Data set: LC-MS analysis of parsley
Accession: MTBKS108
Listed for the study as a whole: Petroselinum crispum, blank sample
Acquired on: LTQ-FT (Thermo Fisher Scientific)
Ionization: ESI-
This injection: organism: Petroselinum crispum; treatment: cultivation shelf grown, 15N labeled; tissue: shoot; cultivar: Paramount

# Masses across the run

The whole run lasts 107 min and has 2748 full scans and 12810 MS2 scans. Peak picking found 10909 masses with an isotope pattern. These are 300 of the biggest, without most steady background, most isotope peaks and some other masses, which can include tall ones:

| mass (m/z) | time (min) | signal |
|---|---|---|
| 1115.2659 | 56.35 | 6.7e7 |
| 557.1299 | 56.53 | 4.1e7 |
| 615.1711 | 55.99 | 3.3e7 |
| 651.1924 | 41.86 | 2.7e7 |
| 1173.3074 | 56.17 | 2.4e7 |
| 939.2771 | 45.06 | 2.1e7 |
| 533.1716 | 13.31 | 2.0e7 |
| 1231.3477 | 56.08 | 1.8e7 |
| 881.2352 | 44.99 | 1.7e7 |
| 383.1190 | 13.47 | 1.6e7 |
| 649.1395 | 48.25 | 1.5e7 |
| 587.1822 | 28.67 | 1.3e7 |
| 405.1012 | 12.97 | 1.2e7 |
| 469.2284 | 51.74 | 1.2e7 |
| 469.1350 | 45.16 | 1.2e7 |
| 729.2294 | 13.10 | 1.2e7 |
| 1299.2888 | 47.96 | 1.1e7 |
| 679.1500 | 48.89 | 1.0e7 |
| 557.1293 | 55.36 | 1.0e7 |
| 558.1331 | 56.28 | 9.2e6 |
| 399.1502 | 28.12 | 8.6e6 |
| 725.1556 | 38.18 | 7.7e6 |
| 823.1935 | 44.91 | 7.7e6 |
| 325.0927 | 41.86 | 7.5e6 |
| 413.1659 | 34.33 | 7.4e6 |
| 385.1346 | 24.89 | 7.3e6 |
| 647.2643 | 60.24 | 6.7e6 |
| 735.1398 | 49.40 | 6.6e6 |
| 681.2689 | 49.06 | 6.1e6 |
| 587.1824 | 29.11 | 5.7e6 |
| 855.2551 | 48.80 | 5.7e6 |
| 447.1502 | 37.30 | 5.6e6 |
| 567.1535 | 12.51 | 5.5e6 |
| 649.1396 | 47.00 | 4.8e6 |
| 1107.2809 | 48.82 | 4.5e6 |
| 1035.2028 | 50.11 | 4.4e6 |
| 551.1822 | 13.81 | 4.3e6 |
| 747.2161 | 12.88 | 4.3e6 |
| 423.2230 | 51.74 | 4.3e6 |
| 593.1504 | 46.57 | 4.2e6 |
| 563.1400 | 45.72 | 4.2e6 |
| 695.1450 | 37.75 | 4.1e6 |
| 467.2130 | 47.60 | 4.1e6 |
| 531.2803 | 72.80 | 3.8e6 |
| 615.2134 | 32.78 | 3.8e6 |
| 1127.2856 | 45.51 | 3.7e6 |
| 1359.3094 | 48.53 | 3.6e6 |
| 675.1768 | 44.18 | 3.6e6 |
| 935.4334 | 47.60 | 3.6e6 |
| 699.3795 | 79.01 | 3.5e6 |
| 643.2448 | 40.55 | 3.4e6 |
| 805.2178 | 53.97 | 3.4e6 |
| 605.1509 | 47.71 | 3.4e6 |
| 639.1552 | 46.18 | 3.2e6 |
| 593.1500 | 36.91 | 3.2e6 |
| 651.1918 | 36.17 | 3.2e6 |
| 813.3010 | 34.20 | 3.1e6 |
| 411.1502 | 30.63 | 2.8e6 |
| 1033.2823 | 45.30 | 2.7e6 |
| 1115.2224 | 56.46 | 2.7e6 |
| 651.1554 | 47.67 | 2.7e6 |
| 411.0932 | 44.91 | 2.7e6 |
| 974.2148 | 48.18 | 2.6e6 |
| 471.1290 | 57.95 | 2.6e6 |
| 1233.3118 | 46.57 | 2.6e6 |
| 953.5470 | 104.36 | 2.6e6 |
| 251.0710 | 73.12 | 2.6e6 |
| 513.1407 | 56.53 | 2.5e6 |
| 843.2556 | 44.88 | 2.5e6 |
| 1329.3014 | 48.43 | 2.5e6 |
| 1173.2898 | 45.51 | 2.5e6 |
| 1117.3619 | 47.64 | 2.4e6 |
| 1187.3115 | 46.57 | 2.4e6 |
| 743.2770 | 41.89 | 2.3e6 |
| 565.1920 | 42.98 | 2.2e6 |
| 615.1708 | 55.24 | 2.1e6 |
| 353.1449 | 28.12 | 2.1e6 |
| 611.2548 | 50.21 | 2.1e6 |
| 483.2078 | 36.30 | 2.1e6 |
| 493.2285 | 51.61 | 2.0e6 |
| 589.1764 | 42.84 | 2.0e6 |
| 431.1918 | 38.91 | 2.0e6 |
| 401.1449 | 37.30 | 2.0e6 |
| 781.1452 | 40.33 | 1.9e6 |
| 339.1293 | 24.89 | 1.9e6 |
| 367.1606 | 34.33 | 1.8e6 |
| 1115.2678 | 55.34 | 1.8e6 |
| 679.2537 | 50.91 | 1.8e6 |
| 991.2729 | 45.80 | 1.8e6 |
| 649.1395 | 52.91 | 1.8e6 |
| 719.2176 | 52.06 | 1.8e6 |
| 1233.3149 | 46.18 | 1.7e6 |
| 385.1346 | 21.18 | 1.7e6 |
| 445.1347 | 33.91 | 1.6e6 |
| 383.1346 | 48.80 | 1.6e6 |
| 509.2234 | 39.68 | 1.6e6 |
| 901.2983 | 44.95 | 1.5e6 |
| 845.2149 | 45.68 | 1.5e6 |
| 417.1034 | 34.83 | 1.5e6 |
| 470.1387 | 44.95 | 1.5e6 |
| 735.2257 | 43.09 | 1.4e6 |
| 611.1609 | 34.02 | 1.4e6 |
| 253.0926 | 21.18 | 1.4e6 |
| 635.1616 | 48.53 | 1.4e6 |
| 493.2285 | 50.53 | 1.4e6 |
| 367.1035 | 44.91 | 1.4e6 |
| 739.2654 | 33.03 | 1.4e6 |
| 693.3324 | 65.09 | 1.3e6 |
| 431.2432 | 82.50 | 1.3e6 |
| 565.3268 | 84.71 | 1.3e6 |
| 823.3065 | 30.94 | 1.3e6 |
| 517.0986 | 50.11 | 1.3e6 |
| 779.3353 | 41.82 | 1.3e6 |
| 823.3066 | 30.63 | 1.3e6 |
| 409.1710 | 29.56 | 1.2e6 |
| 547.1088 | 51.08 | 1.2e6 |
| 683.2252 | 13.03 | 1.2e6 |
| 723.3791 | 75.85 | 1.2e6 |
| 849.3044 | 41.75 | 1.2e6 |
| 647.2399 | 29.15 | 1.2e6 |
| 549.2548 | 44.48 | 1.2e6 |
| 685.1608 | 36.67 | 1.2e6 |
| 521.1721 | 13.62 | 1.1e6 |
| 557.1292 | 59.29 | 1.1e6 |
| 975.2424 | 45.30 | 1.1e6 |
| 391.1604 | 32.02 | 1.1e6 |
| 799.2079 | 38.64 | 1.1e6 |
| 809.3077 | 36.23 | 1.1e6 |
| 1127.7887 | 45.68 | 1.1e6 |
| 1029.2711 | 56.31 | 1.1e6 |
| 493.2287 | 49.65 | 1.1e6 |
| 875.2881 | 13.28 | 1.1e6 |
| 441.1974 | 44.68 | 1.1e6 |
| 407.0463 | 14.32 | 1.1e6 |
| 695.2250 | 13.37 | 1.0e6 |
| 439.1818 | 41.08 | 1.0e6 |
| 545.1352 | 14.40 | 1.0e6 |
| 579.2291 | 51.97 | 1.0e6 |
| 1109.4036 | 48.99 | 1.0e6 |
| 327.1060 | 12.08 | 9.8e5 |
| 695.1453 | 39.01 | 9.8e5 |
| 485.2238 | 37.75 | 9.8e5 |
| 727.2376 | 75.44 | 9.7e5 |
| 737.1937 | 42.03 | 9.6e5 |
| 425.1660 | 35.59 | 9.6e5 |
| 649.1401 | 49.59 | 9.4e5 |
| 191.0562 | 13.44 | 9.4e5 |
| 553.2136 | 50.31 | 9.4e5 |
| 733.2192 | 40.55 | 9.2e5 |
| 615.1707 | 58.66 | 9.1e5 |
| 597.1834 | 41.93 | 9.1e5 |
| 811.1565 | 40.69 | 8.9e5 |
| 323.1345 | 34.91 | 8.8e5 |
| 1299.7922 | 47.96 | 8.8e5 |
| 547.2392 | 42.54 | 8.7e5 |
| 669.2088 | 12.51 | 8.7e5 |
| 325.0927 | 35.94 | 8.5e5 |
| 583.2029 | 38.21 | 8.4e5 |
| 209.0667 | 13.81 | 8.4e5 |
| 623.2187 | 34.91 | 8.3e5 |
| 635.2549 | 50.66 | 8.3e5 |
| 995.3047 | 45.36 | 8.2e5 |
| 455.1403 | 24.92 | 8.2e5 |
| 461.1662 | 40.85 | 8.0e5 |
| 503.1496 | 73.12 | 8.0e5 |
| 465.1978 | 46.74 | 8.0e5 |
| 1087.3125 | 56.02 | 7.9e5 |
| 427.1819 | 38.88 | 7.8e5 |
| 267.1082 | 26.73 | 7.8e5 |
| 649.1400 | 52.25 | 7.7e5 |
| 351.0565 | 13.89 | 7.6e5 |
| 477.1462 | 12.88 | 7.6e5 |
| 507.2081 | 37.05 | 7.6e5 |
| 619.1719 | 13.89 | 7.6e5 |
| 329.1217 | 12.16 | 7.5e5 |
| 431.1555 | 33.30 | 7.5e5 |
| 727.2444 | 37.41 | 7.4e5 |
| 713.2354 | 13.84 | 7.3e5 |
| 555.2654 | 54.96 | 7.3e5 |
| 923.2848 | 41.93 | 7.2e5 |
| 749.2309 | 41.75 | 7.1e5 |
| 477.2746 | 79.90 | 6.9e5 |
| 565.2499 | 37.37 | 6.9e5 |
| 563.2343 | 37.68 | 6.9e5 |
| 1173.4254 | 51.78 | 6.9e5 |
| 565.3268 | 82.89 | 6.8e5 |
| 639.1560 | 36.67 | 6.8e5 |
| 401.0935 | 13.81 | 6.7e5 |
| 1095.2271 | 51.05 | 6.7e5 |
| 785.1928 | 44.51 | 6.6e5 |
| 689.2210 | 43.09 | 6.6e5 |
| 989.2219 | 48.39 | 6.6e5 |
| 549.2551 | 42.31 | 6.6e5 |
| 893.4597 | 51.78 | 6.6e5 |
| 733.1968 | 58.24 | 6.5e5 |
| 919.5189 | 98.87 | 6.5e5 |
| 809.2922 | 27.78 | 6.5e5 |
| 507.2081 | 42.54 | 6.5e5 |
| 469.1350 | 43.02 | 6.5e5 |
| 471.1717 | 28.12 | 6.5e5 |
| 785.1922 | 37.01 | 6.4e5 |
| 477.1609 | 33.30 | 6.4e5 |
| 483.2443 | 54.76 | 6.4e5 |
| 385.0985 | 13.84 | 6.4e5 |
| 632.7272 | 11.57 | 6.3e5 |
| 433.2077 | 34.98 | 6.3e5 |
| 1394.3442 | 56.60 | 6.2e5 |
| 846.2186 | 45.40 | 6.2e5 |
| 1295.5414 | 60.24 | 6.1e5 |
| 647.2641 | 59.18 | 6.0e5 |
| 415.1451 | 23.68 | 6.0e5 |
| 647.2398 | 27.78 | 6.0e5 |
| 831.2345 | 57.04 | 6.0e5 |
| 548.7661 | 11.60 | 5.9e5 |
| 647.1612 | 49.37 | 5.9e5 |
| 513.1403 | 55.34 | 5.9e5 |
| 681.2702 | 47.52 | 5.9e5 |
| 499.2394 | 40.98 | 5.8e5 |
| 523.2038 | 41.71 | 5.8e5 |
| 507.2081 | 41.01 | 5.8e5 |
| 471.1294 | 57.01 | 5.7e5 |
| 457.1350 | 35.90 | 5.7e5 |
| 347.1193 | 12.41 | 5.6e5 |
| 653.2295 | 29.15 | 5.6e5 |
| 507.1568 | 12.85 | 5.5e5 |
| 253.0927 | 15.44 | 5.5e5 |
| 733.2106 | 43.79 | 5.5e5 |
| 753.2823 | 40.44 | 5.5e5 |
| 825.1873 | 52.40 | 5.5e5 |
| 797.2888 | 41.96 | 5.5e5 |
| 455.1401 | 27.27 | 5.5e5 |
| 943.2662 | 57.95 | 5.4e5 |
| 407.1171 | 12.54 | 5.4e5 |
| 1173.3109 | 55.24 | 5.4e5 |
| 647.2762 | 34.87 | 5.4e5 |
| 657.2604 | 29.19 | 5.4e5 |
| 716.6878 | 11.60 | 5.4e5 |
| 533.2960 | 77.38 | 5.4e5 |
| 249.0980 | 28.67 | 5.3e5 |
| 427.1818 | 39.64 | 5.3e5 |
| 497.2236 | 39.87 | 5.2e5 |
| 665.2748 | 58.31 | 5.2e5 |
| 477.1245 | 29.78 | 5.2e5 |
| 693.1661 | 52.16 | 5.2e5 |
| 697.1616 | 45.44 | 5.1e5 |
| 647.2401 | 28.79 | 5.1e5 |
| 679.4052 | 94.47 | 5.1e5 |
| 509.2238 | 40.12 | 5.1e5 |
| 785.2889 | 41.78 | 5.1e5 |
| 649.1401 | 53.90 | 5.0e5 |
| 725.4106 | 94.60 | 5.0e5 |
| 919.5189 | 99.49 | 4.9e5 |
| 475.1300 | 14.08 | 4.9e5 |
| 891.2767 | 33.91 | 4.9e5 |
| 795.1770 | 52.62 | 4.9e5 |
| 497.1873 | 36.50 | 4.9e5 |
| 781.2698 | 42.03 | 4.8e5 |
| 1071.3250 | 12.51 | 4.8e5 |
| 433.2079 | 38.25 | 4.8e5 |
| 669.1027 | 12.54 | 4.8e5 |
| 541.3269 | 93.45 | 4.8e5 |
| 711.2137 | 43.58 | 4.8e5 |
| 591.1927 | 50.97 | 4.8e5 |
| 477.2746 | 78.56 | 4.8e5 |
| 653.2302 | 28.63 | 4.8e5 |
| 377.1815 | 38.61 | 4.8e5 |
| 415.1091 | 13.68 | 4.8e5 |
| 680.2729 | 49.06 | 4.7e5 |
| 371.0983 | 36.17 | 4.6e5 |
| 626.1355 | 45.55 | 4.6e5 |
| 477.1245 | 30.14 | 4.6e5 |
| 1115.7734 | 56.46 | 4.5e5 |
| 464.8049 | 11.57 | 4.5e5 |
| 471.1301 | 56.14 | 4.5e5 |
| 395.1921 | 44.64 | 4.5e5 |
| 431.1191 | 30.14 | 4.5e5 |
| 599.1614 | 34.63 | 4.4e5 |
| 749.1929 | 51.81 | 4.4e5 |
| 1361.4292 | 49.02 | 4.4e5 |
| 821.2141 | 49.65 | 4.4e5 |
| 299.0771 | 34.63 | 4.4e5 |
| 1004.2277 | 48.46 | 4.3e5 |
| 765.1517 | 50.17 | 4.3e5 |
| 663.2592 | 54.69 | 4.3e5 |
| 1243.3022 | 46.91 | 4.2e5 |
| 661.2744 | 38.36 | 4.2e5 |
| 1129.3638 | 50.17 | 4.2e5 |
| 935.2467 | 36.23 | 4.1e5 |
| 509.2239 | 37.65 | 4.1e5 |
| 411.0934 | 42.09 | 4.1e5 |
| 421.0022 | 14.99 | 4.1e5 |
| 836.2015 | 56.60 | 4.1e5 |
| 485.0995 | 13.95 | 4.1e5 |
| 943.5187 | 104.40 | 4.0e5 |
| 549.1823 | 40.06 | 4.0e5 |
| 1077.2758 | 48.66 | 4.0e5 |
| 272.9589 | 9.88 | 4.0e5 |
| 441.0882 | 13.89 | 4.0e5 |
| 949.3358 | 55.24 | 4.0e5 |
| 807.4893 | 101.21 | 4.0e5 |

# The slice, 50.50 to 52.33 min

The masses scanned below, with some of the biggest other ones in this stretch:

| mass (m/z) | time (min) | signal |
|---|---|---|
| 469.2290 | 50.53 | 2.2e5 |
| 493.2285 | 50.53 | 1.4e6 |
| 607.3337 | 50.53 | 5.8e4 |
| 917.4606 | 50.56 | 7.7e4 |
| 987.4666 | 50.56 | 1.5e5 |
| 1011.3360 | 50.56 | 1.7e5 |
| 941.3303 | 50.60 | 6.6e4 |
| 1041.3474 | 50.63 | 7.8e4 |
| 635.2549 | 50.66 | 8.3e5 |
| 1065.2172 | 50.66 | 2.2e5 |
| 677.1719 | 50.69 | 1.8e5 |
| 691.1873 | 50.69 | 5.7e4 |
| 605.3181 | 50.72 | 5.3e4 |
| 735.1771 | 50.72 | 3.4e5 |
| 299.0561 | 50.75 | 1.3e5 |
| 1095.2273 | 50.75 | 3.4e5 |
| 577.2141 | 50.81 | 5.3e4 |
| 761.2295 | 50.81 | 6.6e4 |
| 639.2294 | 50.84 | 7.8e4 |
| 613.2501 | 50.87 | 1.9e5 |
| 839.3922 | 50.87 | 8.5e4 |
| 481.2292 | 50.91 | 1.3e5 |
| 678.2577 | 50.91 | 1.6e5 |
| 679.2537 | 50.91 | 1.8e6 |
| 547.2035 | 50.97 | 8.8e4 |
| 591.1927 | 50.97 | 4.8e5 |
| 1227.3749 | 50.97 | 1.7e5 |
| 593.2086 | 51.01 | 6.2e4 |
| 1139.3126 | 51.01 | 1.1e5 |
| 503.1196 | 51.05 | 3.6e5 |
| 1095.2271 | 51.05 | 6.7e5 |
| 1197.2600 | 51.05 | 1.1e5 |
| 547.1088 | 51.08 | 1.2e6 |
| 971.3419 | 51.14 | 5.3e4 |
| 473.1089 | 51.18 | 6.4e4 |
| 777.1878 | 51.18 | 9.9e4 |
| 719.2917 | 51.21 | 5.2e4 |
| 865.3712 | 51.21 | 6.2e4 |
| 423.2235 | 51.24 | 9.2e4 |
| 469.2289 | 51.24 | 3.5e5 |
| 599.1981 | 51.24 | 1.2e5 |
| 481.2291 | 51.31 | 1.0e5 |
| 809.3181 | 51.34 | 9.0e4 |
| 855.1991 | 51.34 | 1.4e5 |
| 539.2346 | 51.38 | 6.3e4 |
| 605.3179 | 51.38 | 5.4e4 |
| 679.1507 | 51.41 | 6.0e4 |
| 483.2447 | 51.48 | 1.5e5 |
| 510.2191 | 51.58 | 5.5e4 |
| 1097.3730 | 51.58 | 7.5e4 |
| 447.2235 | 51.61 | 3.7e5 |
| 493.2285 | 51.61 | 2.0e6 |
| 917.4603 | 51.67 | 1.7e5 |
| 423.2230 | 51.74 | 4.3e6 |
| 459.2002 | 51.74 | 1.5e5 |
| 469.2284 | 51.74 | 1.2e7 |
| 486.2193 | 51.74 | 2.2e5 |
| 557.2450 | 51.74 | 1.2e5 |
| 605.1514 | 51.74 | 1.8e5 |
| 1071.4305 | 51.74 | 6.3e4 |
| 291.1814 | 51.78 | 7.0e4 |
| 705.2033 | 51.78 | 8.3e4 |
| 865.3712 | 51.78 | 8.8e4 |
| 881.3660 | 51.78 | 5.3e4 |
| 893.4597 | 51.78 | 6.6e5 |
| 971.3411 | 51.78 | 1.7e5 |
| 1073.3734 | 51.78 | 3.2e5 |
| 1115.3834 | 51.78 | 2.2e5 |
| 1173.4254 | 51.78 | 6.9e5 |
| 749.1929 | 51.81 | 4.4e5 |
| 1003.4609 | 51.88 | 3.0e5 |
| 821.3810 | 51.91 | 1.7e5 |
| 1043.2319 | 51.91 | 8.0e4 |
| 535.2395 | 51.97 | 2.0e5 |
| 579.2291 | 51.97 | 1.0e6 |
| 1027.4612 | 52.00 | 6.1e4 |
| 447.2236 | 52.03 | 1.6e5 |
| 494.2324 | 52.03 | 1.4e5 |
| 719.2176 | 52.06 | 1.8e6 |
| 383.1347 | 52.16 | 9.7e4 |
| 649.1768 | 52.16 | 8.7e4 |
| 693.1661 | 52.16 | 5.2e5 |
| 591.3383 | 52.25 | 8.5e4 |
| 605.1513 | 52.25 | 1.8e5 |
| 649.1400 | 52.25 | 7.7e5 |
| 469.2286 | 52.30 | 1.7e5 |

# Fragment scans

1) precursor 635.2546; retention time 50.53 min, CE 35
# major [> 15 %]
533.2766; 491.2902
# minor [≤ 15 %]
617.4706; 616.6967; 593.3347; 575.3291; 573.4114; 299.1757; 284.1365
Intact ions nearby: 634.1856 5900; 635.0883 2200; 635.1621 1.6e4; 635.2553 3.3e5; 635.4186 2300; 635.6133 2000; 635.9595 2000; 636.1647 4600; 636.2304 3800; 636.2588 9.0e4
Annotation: Candidate ion formulas, none certain: C36H38F3N2O3S-, score 0.38. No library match.

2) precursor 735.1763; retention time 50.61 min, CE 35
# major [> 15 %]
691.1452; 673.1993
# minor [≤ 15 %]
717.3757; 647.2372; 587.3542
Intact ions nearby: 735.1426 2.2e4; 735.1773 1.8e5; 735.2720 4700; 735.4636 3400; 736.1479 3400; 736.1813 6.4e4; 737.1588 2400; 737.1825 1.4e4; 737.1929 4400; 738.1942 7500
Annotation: Candidate ion formulas, none certain: C44H32FN2O4S2-, score 0.12. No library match.

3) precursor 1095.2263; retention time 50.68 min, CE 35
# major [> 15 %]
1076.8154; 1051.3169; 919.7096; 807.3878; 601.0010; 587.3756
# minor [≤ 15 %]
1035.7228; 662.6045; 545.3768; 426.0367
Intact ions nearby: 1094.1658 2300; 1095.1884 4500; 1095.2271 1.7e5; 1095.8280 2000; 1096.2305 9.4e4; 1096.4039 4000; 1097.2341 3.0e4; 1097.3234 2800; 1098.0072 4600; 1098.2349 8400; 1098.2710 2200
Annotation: Ion formula probably C50H47O28-. This ion alone may not settle the call. Some main peaks are unassigned, so the spectrum may be mixed.

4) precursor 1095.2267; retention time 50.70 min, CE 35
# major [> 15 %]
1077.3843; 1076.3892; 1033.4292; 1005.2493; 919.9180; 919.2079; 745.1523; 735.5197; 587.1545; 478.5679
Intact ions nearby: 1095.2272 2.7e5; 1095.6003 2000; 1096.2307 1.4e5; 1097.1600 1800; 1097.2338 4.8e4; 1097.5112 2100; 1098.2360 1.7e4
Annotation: Ion formula probably C50H47O28-. This ion alone may not settle the call. Some main peaks are unassigned, so the spectrum may be mixed.

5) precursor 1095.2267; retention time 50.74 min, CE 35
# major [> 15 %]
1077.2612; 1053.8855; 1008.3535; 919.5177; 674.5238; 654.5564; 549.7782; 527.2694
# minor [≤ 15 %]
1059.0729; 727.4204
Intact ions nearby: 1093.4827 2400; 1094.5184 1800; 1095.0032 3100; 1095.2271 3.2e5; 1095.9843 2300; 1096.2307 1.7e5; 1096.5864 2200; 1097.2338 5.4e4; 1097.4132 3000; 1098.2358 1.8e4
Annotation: Ion formula probably C50H47O28-. This ion alone may not settle the call. Some main peaks are unassigned, so the spectrum may be mixed.

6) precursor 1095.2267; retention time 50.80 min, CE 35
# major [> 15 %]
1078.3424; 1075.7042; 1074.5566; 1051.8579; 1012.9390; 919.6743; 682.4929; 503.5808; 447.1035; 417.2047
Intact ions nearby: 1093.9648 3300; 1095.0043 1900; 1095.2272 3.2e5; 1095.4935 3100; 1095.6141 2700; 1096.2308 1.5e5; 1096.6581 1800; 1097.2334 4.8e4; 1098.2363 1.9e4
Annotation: Ion formula probably C50H47O28-. This ion alone may not settle the call. Some main peaks are unassigned, so the spectrum may be mixed.

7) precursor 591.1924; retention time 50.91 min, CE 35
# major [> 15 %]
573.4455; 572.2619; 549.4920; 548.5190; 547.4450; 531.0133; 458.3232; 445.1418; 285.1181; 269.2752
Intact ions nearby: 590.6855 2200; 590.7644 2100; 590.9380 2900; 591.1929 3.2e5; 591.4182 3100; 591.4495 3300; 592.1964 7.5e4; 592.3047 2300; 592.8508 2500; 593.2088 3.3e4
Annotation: Ion formula probably C25H35O16-. Some main peaks are unassigned, so the spectrum may be mixed.

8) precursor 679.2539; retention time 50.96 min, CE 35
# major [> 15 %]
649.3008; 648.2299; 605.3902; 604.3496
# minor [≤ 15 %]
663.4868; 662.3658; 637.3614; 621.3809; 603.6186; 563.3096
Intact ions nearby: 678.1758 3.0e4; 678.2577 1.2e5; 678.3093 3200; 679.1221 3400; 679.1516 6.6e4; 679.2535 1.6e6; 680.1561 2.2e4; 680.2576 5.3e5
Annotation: Ion formula probably C40H39O10-. Some main peaks are unassigned, so the spectrum may be mixed.

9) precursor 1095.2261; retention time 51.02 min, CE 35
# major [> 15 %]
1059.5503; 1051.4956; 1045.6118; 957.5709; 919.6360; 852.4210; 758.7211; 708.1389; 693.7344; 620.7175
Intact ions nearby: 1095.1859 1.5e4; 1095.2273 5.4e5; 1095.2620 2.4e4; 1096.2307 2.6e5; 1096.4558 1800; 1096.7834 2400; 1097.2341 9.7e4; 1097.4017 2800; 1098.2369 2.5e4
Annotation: Ion formula probably C50H47O28-. This ion alone may not settle the call. Some main peaks are unassigned, so the spectrum may be mixed.

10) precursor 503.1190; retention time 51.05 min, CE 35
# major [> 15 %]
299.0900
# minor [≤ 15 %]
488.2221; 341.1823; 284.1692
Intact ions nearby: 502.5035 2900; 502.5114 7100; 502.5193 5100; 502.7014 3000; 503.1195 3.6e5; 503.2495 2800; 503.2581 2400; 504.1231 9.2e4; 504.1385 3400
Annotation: Ion formula probably C24H23O12-. A better scan would help confirm this.

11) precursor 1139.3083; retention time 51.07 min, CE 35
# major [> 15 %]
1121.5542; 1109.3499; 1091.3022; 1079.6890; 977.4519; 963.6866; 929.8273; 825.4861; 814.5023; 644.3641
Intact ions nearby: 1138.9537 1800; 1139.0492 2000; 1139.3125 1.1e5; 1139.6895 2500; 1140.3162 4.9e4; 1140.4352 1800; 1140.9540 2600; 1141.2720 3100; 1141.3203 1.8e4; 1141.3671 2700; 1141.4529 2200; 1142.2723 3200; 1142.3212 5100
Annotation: Ion formula probably C50H59O30-. Some main peaks are unassigned, so the spectrum may be mixed.

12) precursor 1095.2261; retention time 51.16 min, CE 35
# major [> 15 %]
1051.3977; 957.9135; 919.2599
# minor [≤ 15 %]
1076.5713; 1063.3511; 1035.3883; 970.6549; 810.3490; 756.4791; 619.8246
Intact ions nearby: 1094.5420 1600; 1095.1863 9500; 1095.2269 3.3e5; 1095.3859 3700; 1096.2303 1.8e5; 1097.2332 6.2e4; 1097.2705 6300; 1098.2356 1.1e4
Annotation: Ion formula probably C50H47O28-.

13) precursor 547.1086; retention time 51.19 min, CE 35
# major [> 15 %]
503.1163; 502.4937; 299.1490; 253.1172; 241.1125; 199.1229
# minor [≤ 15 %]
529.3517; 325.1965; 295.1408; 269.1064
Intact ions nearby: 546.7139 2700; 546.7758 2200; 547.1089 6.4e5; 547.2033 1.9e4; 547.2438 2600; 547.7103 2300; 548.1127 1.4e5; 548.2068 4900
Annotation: Ion formula probably C25H23O14-. A better scan would help confirm this. Some main peaks are unassigned, so the spectrum may be mixed.

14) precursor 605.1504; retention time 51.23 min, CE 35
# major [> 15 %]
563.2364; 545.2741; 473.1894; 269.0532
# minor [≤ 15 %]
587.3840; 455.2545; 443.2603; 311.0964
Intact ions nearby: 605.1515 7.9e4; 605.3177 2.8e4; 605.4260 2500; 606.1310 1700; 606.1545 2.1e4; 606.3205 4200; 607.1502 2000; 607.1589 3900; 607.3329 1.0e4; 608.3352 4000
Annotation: Ion formula probably C28H29O15-. A better scan would help confirm this. Some main peaks are unassigned, so the spectrum may be mixed.

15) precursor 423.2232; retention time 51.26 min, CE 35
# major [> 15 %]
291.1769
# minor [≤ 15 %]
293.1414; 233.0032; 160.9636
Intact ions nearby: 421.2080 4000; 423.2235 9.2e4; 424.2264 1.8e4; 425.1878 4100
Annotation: Ion formula probably C19H35O10-. Some main peaks are unassigned, so the spectrum may be mixed.

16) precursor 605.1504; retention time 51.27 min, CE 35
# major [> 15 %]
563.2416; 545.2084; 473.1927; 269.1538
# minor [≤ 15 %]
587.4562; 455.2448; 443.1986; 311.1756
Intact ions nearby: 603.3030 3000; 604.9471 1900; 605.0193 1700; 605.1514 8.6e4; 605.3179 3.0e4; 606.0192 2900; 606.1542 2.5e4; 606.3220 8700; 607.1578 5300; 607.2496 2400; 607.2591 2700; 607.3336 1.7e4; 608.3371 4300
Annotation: Ion formula probably C28H29O15-. A better scan would help confirm this. Some main peaks are unassigned, so the spectrum may be mixed.

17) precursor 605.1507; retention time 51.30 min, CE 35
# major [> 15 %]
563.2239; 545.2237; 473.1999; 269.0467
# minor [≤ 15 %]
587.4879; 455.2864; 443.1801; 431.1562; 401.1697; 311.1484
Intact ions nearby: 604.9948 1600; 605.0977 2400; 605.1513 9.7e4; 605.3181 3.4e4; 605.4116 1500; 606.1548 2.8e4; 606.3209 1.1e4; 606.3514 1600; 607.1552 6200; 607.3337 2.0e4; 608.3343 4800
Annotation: Ion formula probably C28H29O15-. A better scan would help confirm this. Some main peaks are unassigned, so the spectrum may be mixed.

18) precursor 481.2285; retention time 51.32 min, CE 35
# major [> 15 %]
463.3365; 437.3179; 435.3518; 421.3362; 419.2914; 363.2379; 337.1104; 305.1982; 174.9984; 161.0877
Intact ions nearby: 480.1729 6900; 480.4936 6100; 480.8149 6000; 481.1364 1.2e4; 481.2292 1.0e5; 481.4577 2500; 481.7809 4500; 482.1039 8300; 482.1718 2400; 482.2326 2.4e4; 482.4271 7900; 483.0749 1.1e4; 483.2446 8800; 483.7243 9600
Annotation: Ion formula probably C21H37O12-. Some main peaks are unassigned, so the spectrum may be mixed.

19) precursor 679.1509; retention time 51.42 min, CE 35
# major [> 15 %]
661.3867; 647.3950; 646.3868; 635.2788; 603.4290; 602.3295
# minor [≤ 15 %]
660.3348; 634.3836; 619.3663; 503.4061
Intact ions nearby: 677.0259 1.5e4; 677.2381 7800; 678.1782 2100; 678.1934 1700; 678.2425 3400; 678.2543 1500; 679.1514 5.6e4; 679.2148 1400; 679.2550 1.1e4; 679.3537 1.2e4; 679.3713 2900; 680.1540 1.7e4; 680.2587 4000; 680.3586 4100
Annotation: Ion formula probably C30H31O18-. Some main peaks are unassigned, so the spectrum may be mixed.

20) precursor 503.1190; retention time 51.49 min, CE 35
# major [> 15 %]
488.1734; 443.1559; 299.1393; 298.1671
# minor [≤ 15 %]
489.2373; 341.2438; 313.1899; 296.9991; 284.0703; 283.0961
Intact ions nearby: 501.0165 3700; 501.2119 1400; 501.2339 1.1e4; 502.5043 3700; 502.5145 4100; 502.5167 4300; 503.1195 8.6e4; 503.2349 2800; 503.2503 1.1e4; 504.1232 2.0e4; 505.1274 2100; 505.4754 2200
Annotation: Ion formula probably C24H23O12-. A better scan would help confirm this. Some main peaks are unassigned, so the spectrum may be mixed.

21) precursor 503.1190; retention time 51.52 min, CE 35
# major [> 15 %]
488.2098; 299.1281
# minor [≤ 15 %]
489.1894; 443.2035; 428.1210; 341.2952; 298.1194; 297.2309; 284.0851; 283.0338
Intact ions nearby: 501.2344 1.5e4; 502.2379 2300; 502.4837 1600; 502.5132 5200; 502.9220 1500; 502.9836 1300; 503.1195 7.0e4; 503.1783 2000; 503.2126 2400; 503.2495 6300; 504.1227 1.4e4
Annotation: Ion formula probably C24H23O12-. A better scan would help confirm this. Some main peaks are unassigned, so the spectrum may be mixed.

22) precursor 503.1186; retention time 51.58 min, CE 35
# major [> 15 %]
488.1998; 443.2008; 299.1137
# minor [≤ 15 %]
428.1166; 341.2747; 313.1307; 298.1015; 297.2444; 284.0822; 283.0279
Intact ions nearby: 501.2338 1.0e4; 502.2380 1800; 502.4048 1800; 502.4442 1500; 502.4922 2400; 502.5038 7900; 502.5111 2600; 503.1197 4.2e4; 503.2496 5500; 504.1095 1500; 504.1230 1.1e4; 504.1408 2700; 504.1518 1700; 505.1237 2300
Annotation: Ion formula probably C24H23O12-. A better scan would help confirm this. Some main peaks are unassigned, so the spectrum may be mixed.

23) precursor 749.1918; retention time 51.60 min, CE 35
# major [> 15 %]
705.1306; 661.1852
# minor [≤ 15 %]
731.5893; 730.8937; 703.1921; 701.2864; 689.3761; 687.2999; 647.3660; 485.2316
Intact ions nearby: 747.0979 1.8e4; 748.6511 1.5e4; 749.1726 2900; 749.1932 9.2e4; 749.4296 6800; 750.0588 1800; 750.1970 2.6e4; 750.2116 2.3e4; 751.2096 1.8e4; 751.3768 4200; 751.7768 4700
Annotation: Candidate ion formulas, none certain: C27H42O22P-, score 0.82. If right, neutral C27H43O22P, [M-H]-. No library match.

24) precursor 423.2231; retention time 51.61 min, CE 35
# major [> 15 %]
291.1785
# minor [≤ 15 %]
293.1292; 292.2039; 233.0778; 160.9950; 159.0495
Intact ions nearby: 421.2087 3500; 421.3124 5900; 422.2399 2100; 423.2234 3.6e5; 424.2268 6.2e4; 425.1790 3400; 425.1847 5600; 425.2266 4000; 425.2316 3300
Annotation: Ion formula probably C19H35O10-.

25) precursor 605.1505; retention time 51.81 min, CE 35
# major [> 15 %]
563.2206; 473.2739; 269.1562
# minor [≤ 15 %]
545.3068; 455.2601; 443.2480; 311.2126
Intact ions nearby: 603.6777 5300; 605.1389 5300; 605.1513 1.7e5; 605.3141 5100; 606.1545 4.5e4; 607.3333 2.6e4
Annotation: Ion formula probably C28H29O15-. A better scan would help confirm this.

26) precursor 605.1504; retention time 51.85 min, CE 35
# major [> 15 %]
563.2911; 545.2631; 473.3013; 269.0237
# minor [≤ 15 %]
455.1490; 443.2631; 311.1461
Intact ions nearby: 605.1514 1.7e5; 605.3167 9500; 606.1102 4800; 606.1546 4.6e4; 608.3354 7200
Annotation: Ion formula probably C28H29O15-. A better scan would help confirm this. Confidence 0.70.

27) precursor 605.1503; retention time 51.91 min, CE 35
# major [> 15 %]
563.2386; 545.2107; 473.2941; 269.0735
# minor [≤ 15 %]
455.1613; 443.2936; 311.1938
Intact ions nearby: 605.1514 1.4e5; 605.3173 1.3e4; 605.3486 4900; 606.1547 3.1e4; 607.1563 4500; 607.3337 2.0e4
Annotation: Ion formula probably C28H29O15-. A better scan would help confirm this. Some main peaks are unassigned, so the spectrum may be mixed.

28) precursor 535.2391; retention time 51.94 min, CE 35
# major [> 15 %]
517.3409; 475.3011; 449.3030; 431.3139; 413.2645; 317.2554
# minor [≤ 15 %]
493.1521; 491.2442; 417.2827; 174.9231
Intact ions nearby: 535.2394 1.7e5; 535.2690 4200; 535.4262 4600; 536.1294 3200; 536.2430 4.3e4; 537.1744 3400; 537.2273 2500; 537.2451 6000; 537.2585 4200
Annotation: Ion formula probably C24H39O13-. A better scan would help confirm this. Some main peaks are unassigned, so the spectrum may be mixed.

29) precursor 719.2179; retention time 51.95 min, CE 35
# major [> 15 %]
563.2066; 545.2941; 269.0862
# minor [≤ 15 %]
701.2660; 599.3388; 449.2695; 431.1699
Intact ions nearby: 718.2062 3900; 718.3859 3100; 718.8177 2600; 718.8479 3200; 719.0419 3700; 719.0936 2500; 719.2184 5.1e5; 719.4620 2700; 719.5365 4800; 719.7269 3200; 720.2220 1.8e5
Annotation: Candidate ion formulas, none certain: C26H45N2O17P2-, score 0.08. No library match.

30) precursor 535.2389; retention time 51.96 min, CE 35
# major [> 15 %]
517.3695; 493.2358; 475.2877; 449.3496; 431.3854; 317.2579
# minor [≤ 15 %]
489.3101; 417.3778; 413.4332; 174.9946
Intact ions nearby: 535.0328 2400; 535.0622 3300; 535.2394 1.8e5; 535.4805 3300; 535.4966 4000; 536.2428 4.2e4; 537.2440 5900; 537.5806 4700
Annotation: Ion formula probably C24H39O13-. A better scan would help confirm this. Some main peaks are unassigned, so the spectrum may be mixed.

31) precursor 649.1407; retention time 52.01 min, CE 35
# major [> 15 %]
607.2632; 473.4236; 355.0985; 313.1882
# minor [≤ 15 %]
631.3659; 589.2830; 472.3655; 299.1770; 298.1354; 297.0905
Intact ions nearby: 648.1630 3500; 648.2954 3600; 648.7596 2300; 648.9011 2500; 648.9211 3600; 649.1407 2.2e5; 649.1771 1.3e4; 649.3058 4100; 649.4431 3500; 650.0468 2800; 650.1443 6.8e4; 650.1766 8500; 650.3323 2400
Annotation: Ion formula probably C29H29O17-.

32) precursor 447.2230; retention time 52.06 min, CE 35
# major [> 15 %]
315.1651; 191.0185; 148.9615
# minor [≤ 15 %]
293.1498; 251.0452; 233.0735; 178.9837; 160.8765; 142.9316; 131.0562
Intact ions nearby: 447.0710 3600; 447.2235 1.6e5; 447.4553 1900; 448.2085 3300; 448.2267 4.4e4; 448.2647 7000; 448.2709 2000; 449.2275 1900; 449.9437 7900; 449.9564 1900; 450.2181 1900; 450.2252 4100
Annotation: Ion formula probably C21H35O10-. A better scan would help confirm this. Confidence 0.69.
Fragment ions: 178.9837 = C4H3O8- | 315.1651 = C12H27O9- (C9H8O lost)
Structure candidates for C21H36O10 [M-H]-, most likely first: 0.10 CC1(C)C2CCC1(C)C(OC1OC(COC3OCC(O)(CO)C3O)C(O)C(O)C1O)C2 | 0.05 CC1(C)C2CCC(COC3OC(COC4OCC(O)(CO)C4O)C(O)C(O)C3O)C1C2 | 0.04 Linalyl beta-vicianoside, C=CC(C)(CCC=C(C)C)OC1OC(COC2OCC(O)C(O)C2O)C(O)C(O)C1O | 0.81 other

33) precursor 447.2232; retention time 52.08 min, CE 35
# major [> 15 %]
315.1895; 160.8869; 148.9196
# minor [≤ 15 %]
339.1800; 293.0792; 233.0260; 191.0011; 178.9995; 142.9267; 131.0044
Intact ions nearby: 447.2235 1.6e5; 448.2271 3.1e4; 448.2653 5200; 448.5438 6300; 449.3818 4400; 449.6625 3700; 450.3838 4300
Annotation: Ion formula probably C21H35O10-. A better scan would help confirm this. Some main peaks are unassigned, so the spectrum may be mixed.

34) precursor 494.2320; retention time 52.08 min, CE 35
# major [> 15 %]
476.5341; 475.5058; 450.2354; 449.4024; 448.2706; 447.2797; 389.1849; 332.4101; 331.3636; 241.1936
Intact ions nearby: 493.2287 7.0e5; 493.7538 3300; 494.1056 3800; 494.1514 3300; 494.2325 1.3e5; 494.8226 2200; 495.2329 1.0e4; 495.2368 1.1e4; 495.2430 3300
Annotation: Ion formula probably C22H37O12-. The selected precursor is its M+1 isotope peak.

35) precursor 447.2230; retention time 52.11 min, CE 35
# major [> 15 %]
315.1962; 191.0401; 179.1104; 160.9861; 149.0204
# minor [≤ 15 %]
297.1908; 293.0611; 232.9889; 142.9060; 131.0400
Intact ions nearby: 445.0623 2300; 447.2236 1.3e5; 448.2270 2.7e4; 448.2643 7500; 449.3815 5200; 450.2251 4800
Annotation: Ion formula probably C21H35O10-. A better scan would help confirm this.

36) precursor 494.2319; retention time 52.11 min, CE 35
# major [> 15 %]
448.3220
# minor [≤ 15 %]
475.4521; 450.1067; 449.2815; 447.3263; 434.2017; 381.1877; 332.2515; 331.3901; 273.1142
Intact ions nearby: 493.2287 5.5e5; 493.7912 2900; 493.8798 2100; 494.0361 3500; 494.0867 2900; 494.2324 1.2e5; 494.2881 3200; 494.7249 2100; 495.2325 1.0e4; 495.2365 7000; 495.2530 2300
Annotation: Ion formula probably C22H37O12-. The selected precursor is its M+1 isotope peak.

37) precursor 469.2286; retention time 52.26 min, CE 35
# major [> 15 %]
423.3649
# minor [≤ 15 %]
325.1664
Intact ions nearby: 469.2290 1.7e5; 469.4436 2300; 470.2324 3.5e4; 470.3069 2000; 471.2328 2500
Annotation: Composition C20H37O12-; not identified further. This ion alone may not settle the call. Some main peaks are unassigned, so the spectrum may be mixed.

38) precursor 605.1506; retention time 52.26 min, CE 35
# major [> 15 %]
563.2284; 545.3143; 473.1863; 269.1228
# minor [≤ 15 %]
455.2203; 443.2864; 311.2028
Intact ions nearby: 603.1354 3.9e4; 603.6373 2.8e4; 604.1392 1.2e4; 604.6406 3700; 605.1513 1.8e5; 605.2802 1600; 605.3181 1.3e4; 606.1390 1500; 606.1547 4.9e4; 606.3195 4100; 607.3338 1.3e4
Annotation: Ion formula probably C28H29O15-. A better scan would help confirm this.

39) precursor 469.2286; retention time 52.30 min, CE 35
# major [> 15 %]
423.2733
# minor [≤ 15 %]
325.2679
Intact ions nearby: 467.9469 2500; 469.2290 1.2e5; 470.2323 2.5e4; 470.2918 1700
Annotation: Composition C20H37O12-; not identified further. This ion alone may not settle the call. Some main peaks are unassigned, so the spectrum may be mixed.

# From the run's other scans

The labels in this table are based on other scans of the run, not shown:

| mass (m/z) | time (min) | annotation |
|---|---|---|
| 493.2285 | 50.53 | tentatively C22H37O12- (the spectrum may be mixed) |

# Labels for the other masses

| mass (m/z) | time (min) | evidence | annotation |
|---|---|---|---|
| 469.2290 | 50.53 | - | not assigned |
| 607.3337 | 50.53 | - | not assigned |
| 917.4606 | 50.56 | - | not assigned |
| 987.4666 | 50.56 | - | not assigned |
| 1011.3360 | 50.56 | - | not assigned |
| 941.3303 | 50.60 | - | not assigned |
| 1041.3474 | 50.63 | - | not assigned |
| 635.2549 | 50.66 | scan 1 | not assigned |
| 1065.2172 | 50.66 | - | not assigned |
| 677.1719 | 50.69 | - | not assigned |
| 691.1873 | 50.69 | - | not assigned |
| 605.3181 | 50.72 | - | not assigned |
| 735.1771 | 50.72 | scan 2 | not assigned |
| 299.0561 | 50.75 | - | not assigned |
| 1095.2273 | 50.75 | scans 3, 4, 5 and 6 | tentatively C50H47O28- (the spectrum may be mixed) |
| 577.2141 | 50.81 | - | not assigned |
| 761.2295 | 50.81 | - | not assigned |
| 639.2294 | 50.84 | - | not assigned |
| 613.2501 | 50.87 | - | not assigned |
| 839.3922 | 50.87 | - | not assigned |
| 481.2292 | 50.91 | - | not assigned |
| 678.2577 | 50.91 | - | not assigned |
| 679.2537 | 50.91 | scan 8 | tentatively C40H39O10- (the spectrum may be mixed) |
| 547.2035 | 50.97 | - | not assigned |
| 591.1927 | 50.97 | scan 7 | tentatively C25H35O16- (the spectrum may be mixed) |
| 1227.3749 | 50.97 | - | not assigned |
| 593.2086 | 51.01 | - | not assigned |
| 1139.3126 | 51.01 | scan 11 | tentatively C50H59O30- (the spectrum may be mixed) |
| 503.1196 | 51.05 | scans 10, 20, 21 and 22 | tentatively C24H23O12- |
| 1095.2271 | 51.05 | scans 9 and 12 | tentatively C50H47O28- (the spectrum may be mixed) |
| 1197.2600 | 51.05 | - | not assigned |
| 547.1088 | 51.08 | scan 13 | tentatively C25H23O14- (the spectrum may be mixed) |
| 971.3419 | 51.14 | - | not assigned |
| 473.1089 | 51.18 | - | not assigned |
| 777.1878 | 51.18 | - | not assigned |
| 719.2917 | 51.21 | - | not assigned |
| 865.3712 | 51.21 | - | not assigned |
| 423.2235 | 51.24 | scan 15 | tentatively C19H35O10- (the spectrum may be mixed) |
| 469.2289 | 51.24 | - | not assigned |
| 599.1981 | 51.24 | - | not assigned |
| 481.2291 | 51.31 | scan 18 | tentatively C21H37O12- (the spectrum may be mixed) |
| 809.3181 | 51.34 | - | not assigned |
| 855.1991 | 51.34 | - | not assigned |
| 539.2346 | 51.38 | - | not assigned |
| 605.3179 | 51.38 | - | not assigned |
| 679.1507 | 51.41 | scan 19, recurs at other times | tentatively C30H31O18- (the spectrum may be mixed) (perhaps background, or a peak's tail) |
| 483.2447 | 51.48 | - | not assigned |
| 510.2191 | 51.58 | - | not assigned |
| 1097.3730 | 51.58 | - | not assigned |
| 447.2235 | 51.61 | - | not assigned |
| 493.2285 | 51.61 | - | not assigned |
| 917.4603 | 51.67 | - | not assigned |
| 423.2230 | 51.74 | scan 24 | tentatively C19H35O10-, which with 469.2284, 459.2002 and 486.2193 fits [M-H]- of C19H36O10 |
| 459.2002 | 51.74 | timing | probably [M+Cl]- of the molecule that gives 423.2230 (tentatively C19H36O10) |
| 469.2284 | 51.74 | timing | probably [M+HCOO]- of the molecule that gives 423.2230 (tentatively C19H36O10) |
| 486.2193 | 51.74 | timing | probably [M+NO3]- of the molecule that gives 423.2230 (tentatively C19H36O10) |
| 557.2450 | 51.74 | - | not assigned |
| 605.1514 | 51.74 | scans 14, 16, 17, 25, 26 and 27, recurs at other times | tentatively C28H29O15- (the spectrum may be mixed) (perhaps background, or a peak's tail) |
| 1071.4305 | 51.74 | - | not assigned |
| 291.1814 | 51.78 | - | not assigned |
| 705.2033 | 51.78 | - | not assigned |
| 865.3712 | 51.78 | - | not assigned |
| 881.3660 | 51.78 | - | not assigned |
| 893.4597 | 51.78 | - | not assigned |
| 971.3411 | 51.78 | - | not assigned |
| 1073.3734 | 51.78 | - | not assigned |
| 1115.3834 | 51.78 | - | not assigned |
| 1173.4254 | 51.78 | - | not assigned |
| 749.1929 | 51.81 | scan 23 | not assigned |
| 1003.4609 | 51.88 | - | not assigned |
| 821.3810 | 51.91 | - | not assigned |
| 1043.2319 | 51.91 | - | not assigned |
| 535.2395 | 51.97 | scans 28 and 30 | tentatively C24H39O13- (the spectrum may be mixed) |
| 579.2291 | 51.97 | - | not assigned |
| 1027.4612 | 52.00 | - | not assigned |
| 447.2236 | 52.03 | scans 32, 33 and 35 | tentatively C21H35O10- |
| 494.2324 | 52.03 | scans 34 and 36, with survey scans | probably an isotope peak of 493.2287 |
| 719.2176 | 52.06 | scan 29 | not assigned |
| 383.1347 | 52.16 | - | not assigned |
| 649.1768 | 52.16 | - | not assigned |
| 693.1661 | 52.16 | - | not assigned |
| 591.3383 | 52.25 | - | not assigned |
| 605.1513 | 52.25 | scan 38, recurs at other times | tentatively C28H29O15- (perhaps background, or a peak's tail) |
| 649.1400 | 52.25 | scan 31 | tentatively C29H29O17- |
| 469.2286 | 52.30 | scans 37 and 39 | probably C20H37O12- (the spectrum may be mixed) |

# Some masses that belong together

- At 51.74 min, 4 masses probably come from one molecule, C19H36O10: 423.2230 [M-H]-, 469.2284 [M+HCOO]-, 459.2002 [M+Cl]- and 486.2193 [M+NO3]-.